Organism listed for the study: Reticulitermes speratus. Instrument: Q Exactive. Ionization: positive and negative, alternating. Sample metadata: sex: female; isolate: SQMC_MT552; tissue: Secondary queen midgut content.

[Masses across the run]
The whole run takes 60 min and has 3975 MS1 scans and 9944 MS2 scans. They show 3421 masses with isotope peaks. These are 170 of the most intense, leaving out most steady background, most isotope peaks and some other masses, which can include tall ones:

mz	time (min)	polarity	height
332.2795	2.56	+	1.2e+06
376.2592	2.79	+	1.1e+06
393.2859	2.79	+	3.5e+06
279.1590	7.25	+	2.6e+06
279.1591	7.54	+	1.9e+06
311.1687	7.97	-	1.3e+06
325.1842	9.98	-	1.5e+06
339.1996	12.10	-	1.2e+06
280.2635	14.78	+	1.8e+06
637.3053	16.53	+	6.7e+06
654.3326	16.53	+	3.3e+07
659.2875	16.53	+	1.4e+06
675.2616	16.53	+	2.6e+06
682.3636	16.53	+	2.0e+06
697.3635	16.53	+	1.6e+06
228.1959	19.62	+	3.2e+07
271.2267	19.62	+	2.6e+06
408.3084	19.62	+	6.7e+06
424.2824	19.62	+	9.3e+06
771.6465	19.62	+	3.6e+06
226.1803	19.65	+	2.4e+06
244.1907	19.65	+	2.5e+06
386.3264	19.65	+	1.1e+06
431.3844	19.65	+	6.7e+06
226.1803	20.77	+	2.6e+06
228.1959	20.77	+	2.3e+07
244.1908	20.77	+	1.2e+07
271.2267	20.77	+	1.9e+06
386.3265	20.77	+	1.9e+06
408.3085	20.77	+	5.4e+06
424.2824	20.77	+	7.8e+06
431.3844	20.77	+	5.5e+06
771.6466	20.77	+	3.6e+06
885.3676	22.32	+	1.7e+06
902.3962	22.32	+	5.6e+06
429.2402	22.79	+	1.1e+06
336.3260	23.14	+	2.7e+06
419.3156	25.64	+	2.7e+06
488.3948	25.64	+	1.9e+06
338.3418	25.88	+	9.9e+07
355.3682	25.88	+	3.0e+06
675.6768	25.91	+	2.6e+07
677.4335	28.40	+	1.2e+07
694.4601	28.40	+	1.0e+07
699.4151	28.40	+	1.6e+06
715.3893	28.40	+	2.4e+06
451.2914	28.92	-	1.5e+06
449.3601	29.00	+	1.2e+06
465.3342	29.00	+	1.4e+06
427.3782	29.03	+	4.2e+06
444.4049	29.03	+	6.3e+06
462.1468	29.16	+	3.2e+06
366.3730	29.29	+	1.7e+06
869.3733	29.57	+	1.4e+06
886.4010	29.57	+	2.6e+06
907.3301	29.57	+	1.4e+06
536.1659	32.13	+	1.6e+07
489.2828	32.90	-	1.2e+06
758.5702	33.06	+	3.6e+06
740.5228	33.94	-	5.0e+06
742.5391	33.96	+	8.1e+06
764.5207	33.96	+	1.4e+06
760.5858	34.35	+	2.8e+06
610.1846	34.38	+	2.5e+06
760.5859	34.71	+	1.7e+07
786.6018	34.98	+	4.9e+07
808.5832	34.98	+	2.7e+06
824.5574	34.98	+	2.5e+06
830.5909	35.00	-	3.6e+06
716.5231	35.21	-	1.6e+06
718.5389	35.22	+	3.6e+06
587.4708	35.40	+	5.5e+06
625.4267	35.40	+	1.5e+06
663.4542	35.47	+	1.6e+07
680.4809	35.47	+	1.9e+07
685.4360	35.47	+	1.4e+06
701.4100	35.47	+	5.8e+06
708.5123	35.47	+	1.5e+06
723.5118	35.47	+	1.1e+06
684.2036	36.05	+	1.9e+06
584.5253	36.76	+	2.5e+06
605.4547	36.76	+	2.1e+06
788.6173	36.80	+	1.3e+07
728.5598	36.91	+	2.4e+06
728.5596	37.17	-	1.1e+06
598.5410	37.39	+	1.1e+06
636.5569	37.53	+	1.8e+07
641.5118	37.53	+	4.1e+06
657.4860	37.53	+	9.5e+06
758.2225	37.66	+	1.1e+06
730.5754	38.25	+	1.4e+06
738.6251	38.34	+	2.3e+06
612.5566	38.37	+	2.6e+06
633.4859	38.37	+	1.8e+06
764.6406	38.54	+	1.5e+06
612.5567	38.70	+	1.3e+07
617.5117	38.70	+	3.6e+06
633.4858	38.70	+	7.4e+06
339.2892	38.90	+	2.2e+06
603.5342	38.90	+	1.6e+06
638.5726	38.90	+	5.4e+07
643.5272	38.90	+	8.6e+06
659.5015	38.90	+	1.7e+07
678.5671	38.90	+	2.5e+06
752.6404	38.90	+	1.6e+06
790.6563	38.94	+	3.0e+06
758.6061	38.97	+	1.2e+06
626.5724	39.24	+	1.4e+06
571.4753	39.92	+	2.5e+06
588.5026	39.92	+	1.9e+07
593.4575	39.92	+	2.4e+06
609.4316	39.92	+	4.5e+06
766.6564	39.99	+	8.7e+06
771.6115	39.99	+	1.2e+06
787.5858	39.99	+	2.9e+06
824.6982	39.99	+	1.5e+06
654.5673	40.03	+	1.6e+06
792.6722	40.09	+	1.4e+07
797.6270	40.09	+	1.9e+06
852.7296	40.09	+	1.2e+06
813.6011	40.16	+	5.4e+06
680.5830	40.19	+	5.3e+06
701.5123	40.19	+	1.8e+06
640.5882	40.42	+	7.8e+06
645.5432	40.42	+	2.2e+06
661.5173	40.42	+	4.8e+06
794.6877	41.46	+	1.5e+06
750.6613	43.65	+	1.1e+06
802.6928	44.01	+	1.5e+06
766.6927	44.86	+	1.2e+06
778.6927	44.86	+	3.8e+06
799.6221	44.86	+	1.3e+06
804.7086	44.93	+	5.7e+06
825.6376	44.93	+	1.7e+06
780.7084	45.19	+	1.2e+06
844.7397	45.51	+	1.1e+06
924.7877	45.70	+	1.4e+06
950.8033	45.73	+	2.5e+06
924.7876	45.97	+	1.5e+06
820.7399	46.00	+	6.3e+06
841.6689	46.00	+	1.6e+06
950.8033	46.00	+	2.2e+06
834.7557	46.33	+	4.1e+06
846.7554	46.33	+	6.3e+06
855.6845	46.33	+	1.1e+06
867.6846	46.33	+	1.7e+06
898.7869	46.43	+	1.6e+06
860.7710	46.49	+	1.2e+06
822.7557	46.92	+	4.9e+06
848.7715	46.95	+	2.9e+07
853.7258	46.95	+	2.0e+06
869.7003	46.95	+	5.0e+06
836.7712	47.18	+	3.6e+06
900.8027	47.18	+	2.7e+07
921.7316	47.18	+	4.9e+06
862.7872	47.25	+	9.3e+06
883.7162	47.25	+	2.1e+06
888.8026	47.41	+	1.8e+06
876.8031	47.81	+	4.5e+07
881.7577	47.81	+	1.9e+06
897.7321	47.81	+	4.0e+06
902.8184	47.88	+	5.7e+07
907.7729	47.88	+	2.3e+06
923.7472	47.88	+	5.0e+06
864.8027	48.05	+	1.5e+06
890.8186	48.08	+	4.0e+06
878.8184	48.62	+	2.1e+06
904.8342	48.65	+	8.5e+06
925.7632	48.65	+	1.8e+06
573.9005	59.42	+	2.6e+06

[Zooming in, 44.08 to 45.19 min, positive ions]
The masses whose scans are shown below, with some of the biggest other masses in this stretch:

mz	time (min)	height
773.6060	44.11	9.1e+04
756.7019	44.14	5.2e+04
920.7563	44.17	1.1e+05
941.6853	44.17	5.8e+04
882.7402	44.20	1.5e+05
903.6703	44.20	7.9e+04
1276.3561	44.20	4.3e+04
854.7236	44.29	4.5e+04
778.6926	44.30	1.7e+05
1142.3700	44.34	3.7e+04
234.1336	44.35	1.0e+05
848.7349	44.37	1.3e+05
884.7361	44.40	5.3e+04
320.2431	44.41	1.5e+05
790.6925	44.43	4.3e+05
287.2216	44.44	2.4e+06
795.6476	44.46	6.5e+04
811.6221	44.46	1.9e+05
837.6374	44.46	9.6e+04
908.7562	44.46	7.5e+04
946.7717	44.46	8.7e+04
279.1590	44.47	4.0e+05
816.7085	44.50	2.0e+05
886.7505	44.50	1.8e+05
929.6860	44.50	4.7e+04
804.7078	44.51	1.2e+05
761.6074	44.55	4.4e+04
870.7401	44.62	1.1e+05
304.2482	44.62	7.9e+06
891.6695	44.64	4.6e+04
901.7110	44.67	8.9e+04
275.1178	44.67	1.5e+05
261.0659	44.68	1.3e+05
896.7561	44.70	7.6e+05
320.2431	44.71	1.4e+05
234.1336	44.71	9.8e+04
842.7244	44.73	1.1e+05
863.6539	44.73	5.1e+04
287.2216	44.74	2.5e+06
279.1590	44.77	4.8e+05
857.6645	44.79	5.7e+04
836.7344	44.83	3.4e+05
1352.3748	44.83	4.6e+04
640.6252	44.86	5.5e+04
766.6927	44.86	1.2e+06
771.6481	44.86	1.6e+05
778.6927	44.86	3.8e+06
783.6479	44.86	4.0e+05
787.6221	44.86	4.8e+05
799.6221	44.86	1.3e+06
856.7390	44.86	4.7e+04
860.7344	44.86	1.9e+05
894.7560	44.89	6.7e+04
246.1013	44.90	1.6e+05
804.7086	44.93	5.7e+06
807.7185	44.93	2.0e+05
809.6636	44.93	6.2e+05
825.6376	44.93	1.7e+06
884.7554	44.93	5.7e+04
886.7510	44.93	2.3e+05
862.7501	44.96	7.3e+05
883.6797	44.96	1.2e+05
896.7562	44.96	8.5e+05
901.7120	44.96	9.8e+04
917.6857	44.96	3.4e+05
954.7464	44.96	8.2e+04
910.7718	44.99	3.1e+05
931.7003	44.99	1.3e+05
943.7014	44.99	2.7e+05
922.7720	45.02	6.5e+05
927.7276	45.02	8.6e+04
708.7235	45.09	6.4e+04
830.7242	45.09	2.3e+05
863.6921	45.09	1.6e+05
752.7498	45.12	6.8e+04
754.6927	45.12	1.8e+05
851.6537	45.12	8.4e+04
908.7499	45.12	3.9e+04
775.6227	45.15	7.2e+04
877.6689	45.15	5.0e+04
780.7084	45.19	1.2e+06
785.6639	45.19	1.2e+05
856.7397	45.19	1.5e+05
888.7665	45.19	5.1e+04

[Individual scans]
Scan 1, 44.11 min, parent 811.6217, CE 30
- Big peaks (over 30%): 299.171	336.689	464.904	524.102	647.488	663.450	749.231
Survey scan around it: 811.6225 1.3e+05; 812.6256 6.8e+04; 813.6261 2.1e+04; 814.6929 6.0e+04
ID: Composition C49H88KO6+; not identified further. Another ion of the same compound would help confirm this. Some main peaks are unassigned, so the spectrum may be mixed.

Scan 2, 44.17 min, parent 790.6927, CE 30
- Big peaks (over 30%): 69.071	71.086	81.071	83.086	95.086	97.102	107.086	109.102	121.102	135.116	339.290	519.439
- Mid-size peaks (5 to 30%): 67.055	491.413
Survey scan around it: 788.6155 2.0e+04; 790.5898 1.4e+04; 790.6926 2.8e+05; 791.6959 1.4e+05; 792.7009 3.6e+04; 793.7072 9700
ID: Comes out with scan 1, and together they fit one molecule, C49H88O6, as [M+K]+ there and [M+NH4]+ here. That would make the ion C49H92NO6+.
Assigned peaks: 67.055 C5H7+; 69.071 C5H9+; 71.086 C5H11+; 81.071 C6H9+; 83.086 C6H11+; 95.086 C7H11+; 97.102 C7H13+; 107.086 C8H11+; 109.102 C8H13+; 121.102 C9H13+; 339.290 C21H39O3+

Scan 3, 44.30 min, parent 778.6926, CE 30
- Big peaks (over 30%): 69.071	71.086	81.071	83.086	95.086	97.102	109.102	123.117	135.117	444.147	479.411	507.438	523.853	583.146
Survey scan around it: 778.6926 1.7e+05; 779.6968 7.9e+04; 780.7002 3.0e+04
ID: Tentative composition C48H92NO6+.
Assigned peaks: 69.071 C5H9+; 71.086 C5H11+; 81.071 C6H9+; 83.086 C6H11+; 95.086 C7H11+; 97.102 C7H13+; 109.102 C8H13+; 123.117 C9H15+; 135.117 C10H15+; 479.411 C30H55O4+

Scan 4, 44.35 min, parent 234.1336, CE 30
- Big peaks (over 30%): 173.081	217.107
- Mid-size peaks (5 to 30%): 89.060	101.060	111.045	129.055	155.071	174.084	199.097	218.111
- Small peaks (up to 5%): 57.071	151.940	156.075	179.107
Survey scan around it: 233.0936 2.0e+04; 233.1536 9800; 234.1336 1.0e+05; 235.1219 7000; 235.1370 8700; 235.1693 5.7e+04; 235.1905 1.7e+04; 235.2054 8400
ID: Composition C10H20NO5+; not identified further. (p = 1.00).
Assigned peaks: 89.060 C4H9O2+ (loss of C6H11NO3); 101.060 C5H9O2+ (loss of C5H11NO3); 111.045 C6H7O2+; 129.055 C6H9O3+ (loss of C4H11NO2); 155.071 C8H11O3+; 173.081 C8H13O4+ (loss of C2H7NO); 199.097 C10H15O4+ (loss of H2O + NH3); 217.107 C10H17O5+ (loss of NH3)

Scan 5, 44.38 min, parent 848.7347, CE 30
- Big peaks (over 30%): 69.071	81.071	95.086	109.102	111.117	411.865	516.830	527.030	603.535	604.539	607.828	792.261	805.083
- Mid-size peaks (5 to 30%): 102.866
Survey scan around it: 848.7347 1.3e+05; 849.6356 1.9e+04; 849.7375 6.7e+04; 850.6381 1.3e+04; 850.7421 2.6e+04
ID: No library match. No formula scored well.

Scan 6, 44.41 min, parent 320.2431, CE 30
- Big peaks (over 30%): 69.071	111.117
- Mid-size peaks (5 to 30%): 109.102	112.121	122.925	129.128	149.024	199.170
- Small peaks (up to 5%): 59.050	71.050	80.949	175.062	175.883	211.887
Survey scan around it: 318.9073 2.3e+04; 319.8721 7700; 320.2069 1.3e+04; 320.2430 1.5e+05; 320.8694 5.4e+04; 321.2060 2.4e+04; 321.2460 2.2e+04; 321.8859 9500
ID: C16H34NO5+; most likely C16H30O5 as [M+NH4]+. No structure assigned. (p = 0.95).
Assigned peaks: 69.071 C5H9+; 109.102 C8H13+; 111.117 C8H15+; 129.128 C8H17O+ (loss of C8H17NO4); 199.170 C12H23O2+ (loss of C4H11NO3)

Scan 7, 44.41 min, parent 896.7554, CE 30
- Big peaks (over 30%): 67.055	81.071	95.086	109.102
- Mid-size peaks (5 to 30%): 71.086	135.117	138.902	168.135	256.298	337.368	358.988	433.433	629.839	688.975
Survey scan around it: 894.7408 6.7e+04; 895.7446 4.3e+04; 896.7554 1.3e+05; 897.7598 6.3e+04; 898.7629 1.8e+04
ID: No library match. No formula scored well.

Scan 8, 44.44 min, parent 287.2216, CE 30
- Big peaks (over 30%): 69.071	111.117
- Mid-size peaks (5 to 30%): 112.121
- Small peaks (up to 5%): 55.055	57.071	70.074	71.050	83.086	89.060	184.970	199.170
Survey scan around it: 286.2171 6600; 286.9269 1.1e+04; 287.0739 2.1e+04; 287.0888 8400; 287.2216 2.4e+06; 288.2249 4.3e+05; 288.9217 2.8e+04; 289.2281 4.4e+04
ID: C16H30O4, seen as [M+H]+. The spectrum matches 2,2,4-Trimethyl-1,3-pentadienol diisobutyrate, CC(C)C(=O)OCC(C)(C)C(OC(=O)C(C)C)C(C)C (MSI level 2). (Organic acids and derivatives / Carboxylic acids and derivatives).
Assigned peaks: 55.055 C4H7+; 69.071 C5H9+; 71.050 C4H7O+ (*C(=O)C(C)C); 111.117 C8H15+ (loss of C8H16O4)

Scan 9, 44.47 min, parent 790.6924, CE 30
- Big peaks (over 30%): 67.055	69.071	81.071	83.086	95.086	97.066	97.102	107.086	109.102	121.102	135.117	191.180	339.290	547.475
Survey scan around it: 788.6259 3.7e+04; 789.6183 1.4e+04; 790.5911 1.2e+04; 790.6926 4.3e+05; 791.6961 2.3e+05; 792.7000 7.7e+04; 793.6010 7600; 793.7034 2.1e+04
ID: This mass peaks at the same time as that of scan 1, and the two masses fit one molecule, C49H88O6, as [M+K]+ there and [M+NH4]+ here. Level 3: TG 46:3 | C49H88O6 | [M+NH4]+.
Assigned peaks: 67.055 C5H7+; 69.071 C5H9+; 81.071 C6H9+; 83.086 C6H11+; 95.086 C7H11+; 97.066 C6H9O+; 97.102 C7H13+; 107.086 C8H11+; 109.102 C8H13+; 121.102 C9H13+; 135.117 C10H15+; 191.180 C14H23+; 339.290 C21H39O3+; 547.475 C35H63O4+

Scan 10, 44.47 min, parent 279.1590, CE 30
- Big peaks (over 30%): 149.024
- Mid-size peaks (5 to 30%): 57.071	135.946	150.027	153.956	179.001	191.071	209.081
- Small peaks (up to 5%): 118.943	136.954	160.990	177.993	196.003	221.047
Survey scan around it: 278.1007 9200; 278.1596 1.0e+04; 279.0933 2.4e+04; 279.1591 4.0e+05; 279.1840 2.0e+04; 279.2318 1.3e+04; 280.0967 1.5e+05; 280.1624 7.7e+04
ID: C16H23O4+; most likely C16H22O4 as [M+H]+. No structure assigned. (p = 1.00). Likely class: Benzene and substituted derivatives.
Assigned peaks: 57.071 C4H9+; 149.024 C8H5O3+ (loss of C8H18O); 191.071 C11H11O3+ (loss of C5H12O); 209.081 C11H13O4+ (loss of C5H10)

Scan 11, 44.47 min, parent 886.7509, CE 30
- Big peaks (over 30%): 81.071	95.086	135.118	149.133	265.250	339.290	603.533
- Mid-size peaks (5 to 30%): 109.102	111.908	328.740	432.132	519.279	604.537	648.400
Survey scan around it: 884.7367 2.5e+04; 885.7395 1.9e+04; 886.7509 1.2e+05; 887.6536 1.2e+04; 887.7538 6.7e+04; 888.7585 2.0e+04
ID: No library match. No formula scored well.

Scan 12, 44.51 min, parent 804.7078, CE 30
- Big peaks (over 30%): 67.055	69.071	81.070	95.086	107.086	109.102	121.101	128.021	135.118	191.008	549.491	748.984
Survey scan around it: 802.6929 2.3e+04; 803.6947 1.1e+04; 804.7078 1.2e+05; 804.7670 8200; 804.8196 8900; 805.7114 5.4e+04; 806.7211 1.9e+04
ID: C50H94NO6+; most likely C50H90O6 as [M+NH4]+. No structure assigned. (p = 1.00). Likely class: Glycerolipids.
Assigned peaks: 67.055 C5H7+; 69.071 C5H9+; 81.070 C6H9+; 95.086 C7H11+; 107.086 C8H11+; 109.102 C8H13+; 121.101 C9H13+; 135.118 C10H15+; 549.491 C35H65O4+

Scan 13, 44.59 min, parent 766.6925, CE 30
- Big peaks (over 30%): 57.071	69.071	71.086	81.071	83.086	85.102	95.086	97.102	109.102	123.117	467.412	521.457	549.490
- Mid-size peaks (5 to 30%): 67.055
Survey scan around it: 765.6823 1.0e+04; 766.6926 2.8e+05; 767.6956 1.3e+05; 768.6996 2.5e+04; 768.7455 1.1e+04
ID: [M+NH4]+ of TG 44:1, C47H88O6 (rule-based lipid annotation). Sum composition; the individual chains are not resolved.
Assigned peaks: 57.071 C4H9+; 67.055 C5H7+; 69.071 C5H9+; 71.086 C5H11+; 81.071 C6H9+; 83.086 C6H11+; 85.102 C6H13+; 95.086 C7H11+; 97.102 C7H13+; 109.102 C8H13+; 123.117 C9H15+; 467.412 C29H55O4+; 521.457 C33H61O4+; 549.490 C35H65O4+

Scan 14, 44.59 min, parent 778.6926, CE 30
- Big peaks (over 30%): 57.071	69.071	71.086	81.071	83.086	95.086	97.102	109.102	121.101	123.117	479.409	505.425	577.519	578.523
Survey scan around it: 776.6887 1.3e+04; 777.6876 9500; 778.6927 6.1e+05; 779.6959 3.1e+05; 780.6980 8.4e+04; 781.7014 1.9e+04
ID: Level 3: TG 45:2 | C48H88O6 | [M+NH4]+.
Assigned peaks: 57.071 C4H9+; 69.071 C5H9+; 71.086 C5H11+; 81.071 C6H9+; 83.086 C6H11+; 95.086 C7H11+; 97.102 C7H13+; 109.102 C8H13+; 121.101 C9H13+; 123.117 C9H15+; 505.425 C32H57O4+

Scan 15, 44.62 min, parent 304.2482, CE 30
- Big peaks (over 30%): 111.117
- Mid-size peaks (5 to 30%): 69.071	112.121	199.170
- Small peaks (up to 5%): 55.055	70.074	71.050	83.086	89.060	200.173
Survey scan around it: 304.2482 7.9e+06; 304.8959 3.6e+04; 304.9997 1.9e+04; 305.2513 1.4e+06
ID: Likely 2,2,4-Trimethyl-1,3-pentadienol diisobutyrate, CC(C)C(=O)OCC(C)(C)C(OC(=O)C(C)C)C(C)C (C16H30O4, [M+NH4]+). (p = 0.87). Likely class: Carboxylic acids and derivatives.
Assigned peaks: 69.071 C5H9+; 111.117 C8H15+ (loss of C8H19NO4); 199.170 C12H23O2+ (loss of C4H11NO2)
Ranked candidates for C16H30O4 [M+NH4]+: 2,2,4-Trimethyl-1,3-pentadienol diisobutyrate, CC(C)C(=O)OCC(C)(C)C(OC(=O)C(C)C)C(C)C 87%; (3-butanoyloxy-2,2,4-trimethylpentyl) butanoate, CCCC(=O)OCC(C)(C)C(OC(=O)CCC)C(C)C 4%; not listed 9%

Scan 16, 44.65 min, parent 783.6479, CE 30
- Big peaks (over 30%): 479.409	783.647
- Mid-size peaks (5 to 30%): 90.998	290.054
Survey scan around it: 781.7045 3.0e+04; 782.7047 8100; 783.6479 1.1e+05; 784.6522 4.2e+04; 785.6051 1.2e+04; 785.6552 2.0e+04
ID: Comes out with scan 14, and the two masses fit one molecule, C48H88O6, as [M+NH4]+ there and [M+Na]+ here. So this ion is probably C48H88NaO6+.

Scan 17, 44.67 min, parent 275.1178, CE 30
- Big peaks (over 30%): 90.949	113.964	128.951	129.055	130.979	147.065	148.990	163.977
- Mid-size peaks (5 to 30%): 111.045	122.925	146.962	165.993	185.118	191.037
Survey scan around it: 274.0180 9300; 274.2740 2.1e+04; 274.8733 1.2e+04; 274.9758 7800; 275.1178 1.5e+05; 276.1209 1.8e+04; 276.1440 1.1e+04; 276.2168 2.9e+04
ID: Reads as iron adduct ion (FeC11H25NO3+). (p = 0.91)

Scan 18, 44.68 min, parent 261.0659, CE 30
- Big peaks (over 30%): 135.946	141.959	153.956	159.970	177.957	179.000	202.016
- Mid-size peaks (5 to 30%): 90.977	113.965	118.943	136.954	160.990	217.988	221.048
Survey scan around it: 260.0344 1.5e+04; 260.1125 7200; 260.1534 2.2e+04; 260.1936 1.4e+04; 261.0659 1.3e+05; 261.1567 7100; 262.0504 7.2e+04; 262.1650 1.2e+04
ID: Reads as iron adduct ion (FeC9H19NO4+). (p = 0.83)

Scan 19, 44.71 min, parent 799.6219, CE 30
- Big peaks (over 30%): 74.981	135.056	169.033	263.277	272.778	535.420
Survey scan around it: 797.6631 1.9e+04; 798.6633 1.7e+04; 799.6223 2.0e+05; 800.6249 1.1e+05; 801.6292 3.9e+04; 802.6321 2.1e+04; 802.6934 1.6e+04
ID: Appears at about the same time as scan 14, and the two masses fit one molecule, C48H88O6, as [M+NH4]+ there and [M+K]+ here. So this ion is probably C48H88KO6+.

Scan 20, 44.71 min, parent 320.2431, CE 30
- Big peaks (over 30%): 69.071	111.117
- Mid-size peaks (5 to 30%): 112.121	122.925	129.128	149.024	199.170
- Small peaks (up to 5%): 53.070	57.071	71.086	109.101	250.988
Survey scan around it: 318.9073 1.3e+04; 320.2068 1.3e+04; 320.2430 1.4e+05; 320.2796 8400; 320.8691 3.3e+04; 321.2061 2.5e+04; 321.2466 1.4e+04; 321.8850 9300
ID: C16H34NO5+; most likely C16H30O5 as [M+NH4]+. No structure assigned. (p = 0.95).
Assigned peaks: 69.071 C5H9+; 71.086 C5H11+; 111.117 C8H15+; 129.128 C8H17O+ (loss of C8H17NO4); 199.170 C12H23O2+ (loss of C4H11NO3)

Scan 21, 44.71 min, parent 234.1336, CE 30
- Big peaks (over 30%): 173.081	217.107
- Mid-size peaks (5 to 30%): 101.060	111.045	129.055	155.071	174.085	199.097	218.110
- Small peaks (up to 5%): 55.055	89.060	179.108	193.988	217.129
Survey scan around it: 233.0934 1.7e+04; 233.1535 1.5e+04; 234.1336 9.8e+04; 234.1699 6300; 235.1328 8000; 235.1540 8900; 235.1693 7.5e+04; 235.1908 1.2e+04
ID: Composition C10H20NO5+; not identified further. (p = 1.00).
Assigned peaks: 89.060 C4H9O2+ (loss of C6H11NO3); 101.060 C5H9O2+ (loss of C5H11NO3); 111.045 C6H7O2+; 129.055 C6H9O3+ (loss of C4H11NO2); 155.071 C8H11O3+; 173.081 C8H13O4+ (loss of C2H7NO); 199.097 C10H15O4+ (loss of H2O + NH3); 217.107 C10H17O5+ (loss of NH3)

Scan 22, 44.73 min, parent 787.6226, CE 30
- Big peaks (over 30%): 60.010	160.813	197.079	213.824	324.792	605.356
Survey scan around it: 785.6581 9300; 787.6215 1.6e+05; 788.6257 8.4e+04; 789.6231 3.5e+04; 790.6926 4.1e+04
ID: Comes out with scan 13, and together they fit one molecule, C47H88O6, as [M+NH4]+ there and [M+K]+ here. That would make the ion C47H88KO6+.

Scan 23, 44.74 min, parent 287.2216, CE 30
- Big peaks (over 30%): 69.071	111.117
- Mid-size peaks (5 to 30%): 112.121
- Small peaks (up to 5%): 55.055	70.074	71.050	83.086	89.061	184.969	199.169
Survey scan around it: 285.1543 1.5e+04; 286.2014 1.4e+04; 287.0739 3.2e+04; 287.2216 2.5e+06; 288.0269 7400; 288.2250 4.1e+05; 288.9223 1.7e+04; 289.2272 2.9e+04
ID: [M+H]+ of 2,2,4-Trimethyl-1,3-pentadienol diisobutyrate (C16H30O4); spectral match. CC(C)C(=O)OC(C(C)C)C(C)(C)COC(=O)C(C)C. Belongs to Organic acids and derivatives / Carboxylic acids and derivatives.
Assigned peaks: 55.055 C4H7+; 69.071 C5H9+; 71.050 C4H7O+ (*C(=O)C(C)C); 111.117 C8H15+ (loss of C8H16O4)

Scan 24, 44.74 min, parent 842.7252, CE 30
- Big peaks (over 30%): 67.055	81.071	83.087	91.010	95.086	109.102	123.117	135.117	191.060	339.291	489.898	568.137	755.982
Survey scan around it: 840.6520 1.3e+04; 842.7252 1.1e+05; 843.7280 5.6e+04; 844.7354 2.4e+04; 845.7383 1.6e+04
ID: Tentative composition C53H96NO6+.
Assigned peaks: 67.055 C5H7+; 81.071 C6H9+; 83.087 C6H11+; 95.086 C7H11+; 109.102 C8H13+; 123.117 C9H15+; 135.117 C10H15+; 339.291 C21H39O3+

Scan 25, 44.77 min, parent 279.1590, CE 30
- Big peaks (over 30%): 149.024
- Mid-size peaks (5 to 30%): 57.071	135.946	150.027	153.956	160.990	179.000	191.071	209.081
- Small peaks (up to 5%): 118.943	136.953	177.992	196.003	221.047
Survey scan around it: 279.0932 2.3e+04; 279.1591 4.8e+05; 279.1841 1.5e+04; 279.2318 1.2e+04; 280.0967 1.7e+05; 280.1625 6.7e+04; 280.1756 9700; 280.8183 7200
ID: C16H23O4+; most likely C16H22O4 as [M+H]+. No structure assigned. (p = 1.00). Likely class: Benzene and substituted derivatives.
Assigned peaks: 57.071 C4H9+; 149.024 C8H5O3+ (loss of C8H18O); 191.071 C11H11O3+ (loss of C5H12O); 209.081 C11H13O4+ (loss of C5H10)

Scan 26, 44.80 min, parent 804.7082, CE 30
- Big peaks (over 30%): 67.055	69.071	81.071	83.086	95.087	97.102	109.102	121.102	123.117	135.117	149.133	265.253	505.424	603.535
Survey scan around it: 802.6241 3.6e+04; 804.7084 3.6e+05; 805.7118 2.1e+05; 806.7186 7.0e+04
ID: Lipid: TG 47:3 (C50H90O6, [M+NH4]+).
Assigned peaks: 67.055 C5H7+; 69.071 C5H9+; 81.071 C6H9+; 83.086 C6H11+; 95.087 C7H11+; 97.102 C7H13+; 109.102 C8H13+; 121.102 C9H13+; 123.117 C9H15+; 135.117 C10H15+; 149.133 C11H17+; 265.253 C18H33O+; 603.535 C39H71O4+

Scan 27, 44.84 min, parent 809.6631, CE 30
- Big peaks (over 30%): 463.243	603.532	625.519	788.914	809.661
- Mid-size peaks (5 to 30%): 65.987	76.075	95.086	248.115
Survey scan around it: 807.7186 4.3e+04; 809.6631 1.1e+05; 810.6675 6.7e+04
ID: Elutes with scan 26, and together they fit one molecule, C50H90O6, as [M+NH4]+ there and [M+Na]+ here. So this ion is probably C50H90NaO6+.

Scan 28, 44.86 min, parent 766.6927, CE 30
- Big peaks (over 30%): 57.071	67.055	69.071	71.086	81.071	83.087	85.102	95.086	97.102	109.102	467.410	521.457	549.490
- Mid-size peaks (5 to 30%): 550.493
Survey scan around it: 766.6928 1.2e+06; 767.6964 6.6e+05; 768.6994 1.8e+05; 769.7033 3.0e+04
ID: [M+NH4]+ of TG 44:1, C47H88O6 (rule-based lipid annotation).
Assigned peaks: 57.071 C4H9+; 67.055 C5H7+; 69.071 C5H9+; 71.086 C5H11+; 81.071 C6H9+; 83.087 C6H11+; 85.102 C6H13+; 95.086 C7H11+; 97.102 C7H13+; 109.102 C8H13+; 467.410 C29H55O4+; 521.457 C33H61O4+; 549.490 C35H65O4+

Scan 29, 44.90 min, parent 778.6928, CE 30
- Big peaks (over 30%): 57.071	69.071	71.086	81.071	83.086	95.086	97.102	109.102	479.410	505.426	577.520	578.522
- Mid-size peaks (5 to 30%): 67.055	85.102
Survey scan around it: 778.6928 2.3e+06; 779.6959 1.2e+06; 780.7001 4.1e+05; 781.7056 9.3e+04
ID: Level 3: TG 45:2 | C48H88O6 | [M+NH4]+.
Assigned peaks: 57.071 C4H9+; 67.055 C5H7+; 69.071 C5H9+; 71.086 C5H11+; 81.071 C6H9+; 83.086 C6H11+; 85.102 C6H13+; 95.086 C7H11+; 97.102 C7H13+; 109.102 C8H13+; 479.410 C30H55O4+; 505.426 C32H57O4+; 577.520 C37H69O4+

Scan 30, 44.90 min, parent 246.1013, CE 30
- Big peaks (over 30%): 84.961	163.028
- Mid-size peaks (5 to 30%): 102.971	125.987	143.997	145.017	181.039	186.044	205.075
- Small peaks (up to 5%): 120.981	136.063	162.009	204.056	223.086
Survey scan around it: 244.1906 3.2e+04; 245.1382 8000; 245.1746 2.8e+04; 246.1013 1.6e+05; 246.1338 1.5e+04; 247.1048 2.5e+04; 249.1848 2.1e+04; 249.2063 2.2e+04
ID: Reads as calcium adduct ion (CaC9H20NO4+). (p = 0.85)

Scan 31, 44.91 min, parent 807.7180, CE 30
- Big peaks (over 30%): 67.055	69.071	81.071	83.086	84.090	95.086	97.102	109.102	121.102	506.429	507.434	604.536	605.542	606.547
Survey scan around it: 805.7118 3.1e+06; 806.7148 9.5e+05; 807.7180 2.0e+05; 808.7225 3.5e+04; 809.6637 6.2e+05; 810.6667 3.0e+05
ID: Tentative composition C49H95N2O6+. Another ion of the same compound would help confirm this. (p = 0.89).
Assigned peaks: 67.055 C5H7+; 69.071 C5H9+; 81.071 C6H9+; 83.086 C6H11+; 95.086 C7H11+; 97.102 C7H13+; 109.102 C8H13+; 121.102 C9H13+

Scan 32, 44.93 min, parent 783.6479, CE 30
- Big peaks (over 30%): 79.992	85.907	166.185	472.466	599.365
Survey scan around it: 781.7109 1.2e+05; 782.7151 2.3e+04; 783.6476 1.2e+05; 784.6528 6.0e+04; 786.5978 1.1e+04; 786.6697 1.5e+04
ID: This mass peaks at the same time as that of scan 14, and the two masses fit one molecule, C48H88O6, as [M+NH4]+ there and [M+Na]+ here. So this ion is probably C48H88NaO6+.

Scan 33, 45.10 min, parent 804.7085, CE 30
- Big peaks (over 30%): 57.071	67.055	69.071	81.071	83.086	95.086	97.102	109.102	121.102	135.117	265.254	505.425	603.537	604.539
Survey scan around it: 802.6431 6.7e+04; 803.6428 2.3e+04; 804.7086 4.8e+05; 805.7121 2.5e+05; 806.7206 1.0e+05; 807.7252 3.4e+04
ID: Lipid: TG 47:3 (C50H90O6, [M+NH4]+).
Assigned peaks: 57.071 C4H9+; 67.055 C5H7+; 69.071 C5H9+; 81.071 C6H9+; 83.086 C6H11+; 95.086 C7H11+; 97.102 C7H13+; 109.102 C8H13+; 121.102 C9H13+; 135.117 C10H15+; 265.254 C18H33O+; 505.425 C32H57O4+; 603.537 C39H71O4+

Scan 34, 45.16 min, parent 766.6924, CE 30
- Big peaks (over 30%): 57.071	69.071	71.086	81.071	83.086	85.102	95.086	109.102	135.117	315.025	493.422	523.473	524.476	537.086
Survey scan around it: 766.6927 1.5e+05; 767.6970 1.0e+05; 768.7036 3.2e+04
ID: Tentative composition C47H92NO6+.
Assigned peaks: 57.071 C4H9+; 69.071 C5H9+; 71.086 C5H11+; 81.071 C6H9+; 83.086 C6H11+; 85.102 C6H13+; 95.086 C7H11+; 109.102 C8H13+; 135.117 C10H15+; 523.473 C33H63O4+

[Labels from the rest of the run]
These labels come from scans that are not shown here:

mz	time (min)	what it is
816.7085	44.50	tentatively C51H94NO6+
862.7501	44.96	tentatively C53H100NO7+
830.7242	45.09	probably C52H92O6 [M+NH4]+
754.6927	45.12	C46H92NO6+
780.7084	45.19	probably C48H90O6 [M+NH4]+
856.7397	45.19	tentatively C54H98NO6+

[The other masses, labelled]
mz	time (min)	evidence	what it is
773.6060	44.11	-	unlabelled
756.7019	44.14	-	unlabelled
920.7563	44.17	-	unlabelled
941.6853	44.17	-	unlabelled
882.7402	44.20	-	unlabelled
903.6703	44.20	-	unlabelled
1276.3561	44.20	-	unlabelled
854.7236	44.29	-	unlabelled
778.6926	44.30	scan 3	tentatively C48H92NO6+
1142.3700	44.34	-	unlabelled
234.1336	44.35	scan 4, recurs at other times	C10H20NO5+ (perhaps background, or a peak's tail)
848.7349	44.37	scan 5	unlabelled
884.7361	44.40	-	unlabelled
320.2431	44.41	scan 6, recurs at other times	probably C16H30O5 [M+NH4]+ (perhaps background, or a peak's tail)
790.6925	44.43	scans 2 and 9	TG 46:3, C49H88O6 [M+NH4]+
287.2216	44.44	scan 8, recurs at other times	putatively 2,2,4-Trimethyl-1,3-pentadienol diisobutyrate, C16H30O4 [M+H]+, usually a lab contaminant (perhaps background, or a peak's tail)
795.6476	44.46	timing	probably [M+Na]+ of the molecule that gives 790.6925 (TG 46:3)
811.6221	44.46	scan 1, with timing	probably [M+K]+ of the molecule that gives 790.6925 (TG 46:3)
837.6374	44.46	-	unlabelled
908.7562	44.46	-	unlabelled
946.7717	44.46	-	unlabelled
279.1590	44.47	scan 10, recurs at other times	probably C16H22O4 [M+H]+ (perhaps background, or a peak's tail)
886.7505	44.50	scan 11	unlabelled
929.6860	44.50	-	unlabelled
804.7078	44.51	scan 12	probably C50H90O6 [M+NH4]+
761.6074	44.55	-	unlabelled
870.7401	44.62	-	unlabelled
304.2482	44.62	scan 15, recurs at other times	likely 2,2,4-Trimethyl-1,3-pentadienol diisobutyrate, C16H30O4 [M+NH4]+, usually a lab contaminant (perhaps background, or a peak's tail)
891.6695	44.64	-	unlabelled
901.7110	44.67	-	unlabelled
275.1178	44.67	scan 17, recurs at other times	probably an iron adduct ion (perhaps background, or a peak's tail)
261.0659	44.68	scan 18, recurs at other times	probably an iron adduct ion (perhaps background, or a peak's tail)
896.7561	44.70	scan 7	unlabelled
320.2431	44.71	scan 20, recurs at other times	probably C16H30O5 [M+NH4]+ (perhaps background, or a peak's tail)
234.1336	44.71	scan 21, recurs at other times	C10H20NO5+ (perhaps background, or a peak's tail)
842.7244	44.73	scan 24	tentatively C53H96NO6+
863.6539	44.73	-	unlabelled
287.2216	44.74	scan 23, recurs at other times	putatively 2,2,4-Trimethyl-1,3-pentadienol diisobutyrate, C16H30O4 [M+H]+, usually a lab contaminant (perhaps background, or a peak's tail)
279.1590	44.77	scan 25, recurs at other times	probably C16H22O4 [M+H]+ (perhaps background, or a peak's tail)
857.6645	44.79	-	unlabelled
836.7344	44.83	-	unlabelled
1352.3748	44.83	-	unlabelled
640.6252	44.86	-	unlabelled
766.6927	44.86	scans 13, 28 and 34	TG 44:1, C47H88O6 [M+NH4]+
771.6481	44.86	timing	probably [M+Na]+ of the molecule that gives 766.6927 (TG 44:1)
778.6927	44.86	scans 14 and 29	TG 45:2, C48H88O6 [M+NH4]+
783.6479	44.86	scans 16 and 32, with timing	probably [M+Na]+ of the molecule that gives 778.6927 (TG 45:2)
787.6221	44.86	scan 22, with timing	probably [M+K]+ of the molecule that gives 766.6927 (TG 44:1)
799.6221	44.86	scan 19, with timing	probably [M+K]+ of the molecule that gives 778.6927 (TG 45:2)
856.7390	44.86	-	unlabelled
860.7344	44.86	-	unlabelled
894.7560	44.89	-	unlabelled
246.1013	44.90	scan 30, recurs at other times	probably a calcium adduct ion (perhaps background, or a peak's tail)
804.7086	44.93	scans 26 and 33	TG 47:3, C50H90O6 [M+NH4]+
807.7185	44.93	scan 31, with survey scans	probably an isotope peak of 804.7086, and not the ion that its scan alone suggests
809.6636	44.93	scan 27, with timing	probably [M+Na]+ of the molecule that gives 804.7086 (TG 47:3)
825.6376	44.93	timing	probably [M+K]+ of the molecule that gives 804.7086 (TG 47:3)
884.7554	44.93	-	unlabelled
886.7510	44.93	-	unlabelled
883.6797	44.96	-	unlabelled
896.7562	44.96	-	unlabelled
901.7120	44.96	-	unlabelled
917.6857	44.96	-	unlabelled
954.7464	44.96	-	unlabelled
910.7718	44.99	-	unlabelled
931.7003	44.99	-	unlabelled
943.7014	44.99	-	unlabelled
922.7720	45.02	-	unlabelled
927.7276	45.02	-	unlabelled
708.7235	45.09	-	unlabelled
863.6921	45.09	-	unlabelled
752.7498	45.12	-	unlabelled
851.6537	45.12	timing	probably [M+K]+ of the molecule that gives 830.7242 (C52H92O6)
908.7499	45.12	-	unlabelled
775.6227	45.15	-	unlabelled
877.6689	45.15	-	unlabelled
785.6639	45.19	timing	probably [M+Na]+ of the molecule that gives 780.7084 (C48H90O6)
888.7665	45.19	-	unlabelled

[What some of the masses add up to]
- At 44.43 min, 3 masses probably come from one molecule, TG 46:3 (C49H88O6): 790.6925 [M+NH4]+, 795.6476 [M+Na]+ and 811.6221 [M+K]+.
- At 44.86 min, 3 masses probably come from one molecule, TG 45:2 (C48H88O6): 778.6927 [M+NH4]+, 783.6479 [M+Na]+ and 799.6221 [M+K]+.
- At 44.86 min, 3 masses probably come from one molecule, TG 44:1 (C47H88O6): 766.6927 [M+NH4]+, 771.6481 [M+Na]+ and 787.6221 [M+K]+.
- At 44.93 min, 3 masses probably come from one molecule, TG 47:3 (C50H90O6): 804.7086 [M+NH4]+, 809.6636 [M+Na]+ and 825.6376 [M+K]+.
- At 45.09 min, 2 masses probably come from one molecule, C52H92O6: 830.7242 [M+NH4]+ and 851.6537 [M+K]+.
- At 45.19 min, 2 masses probably come from one molecule, C48H90O6: 780.7084 [M+NH4]+ and 785.6639 [M+Na]+.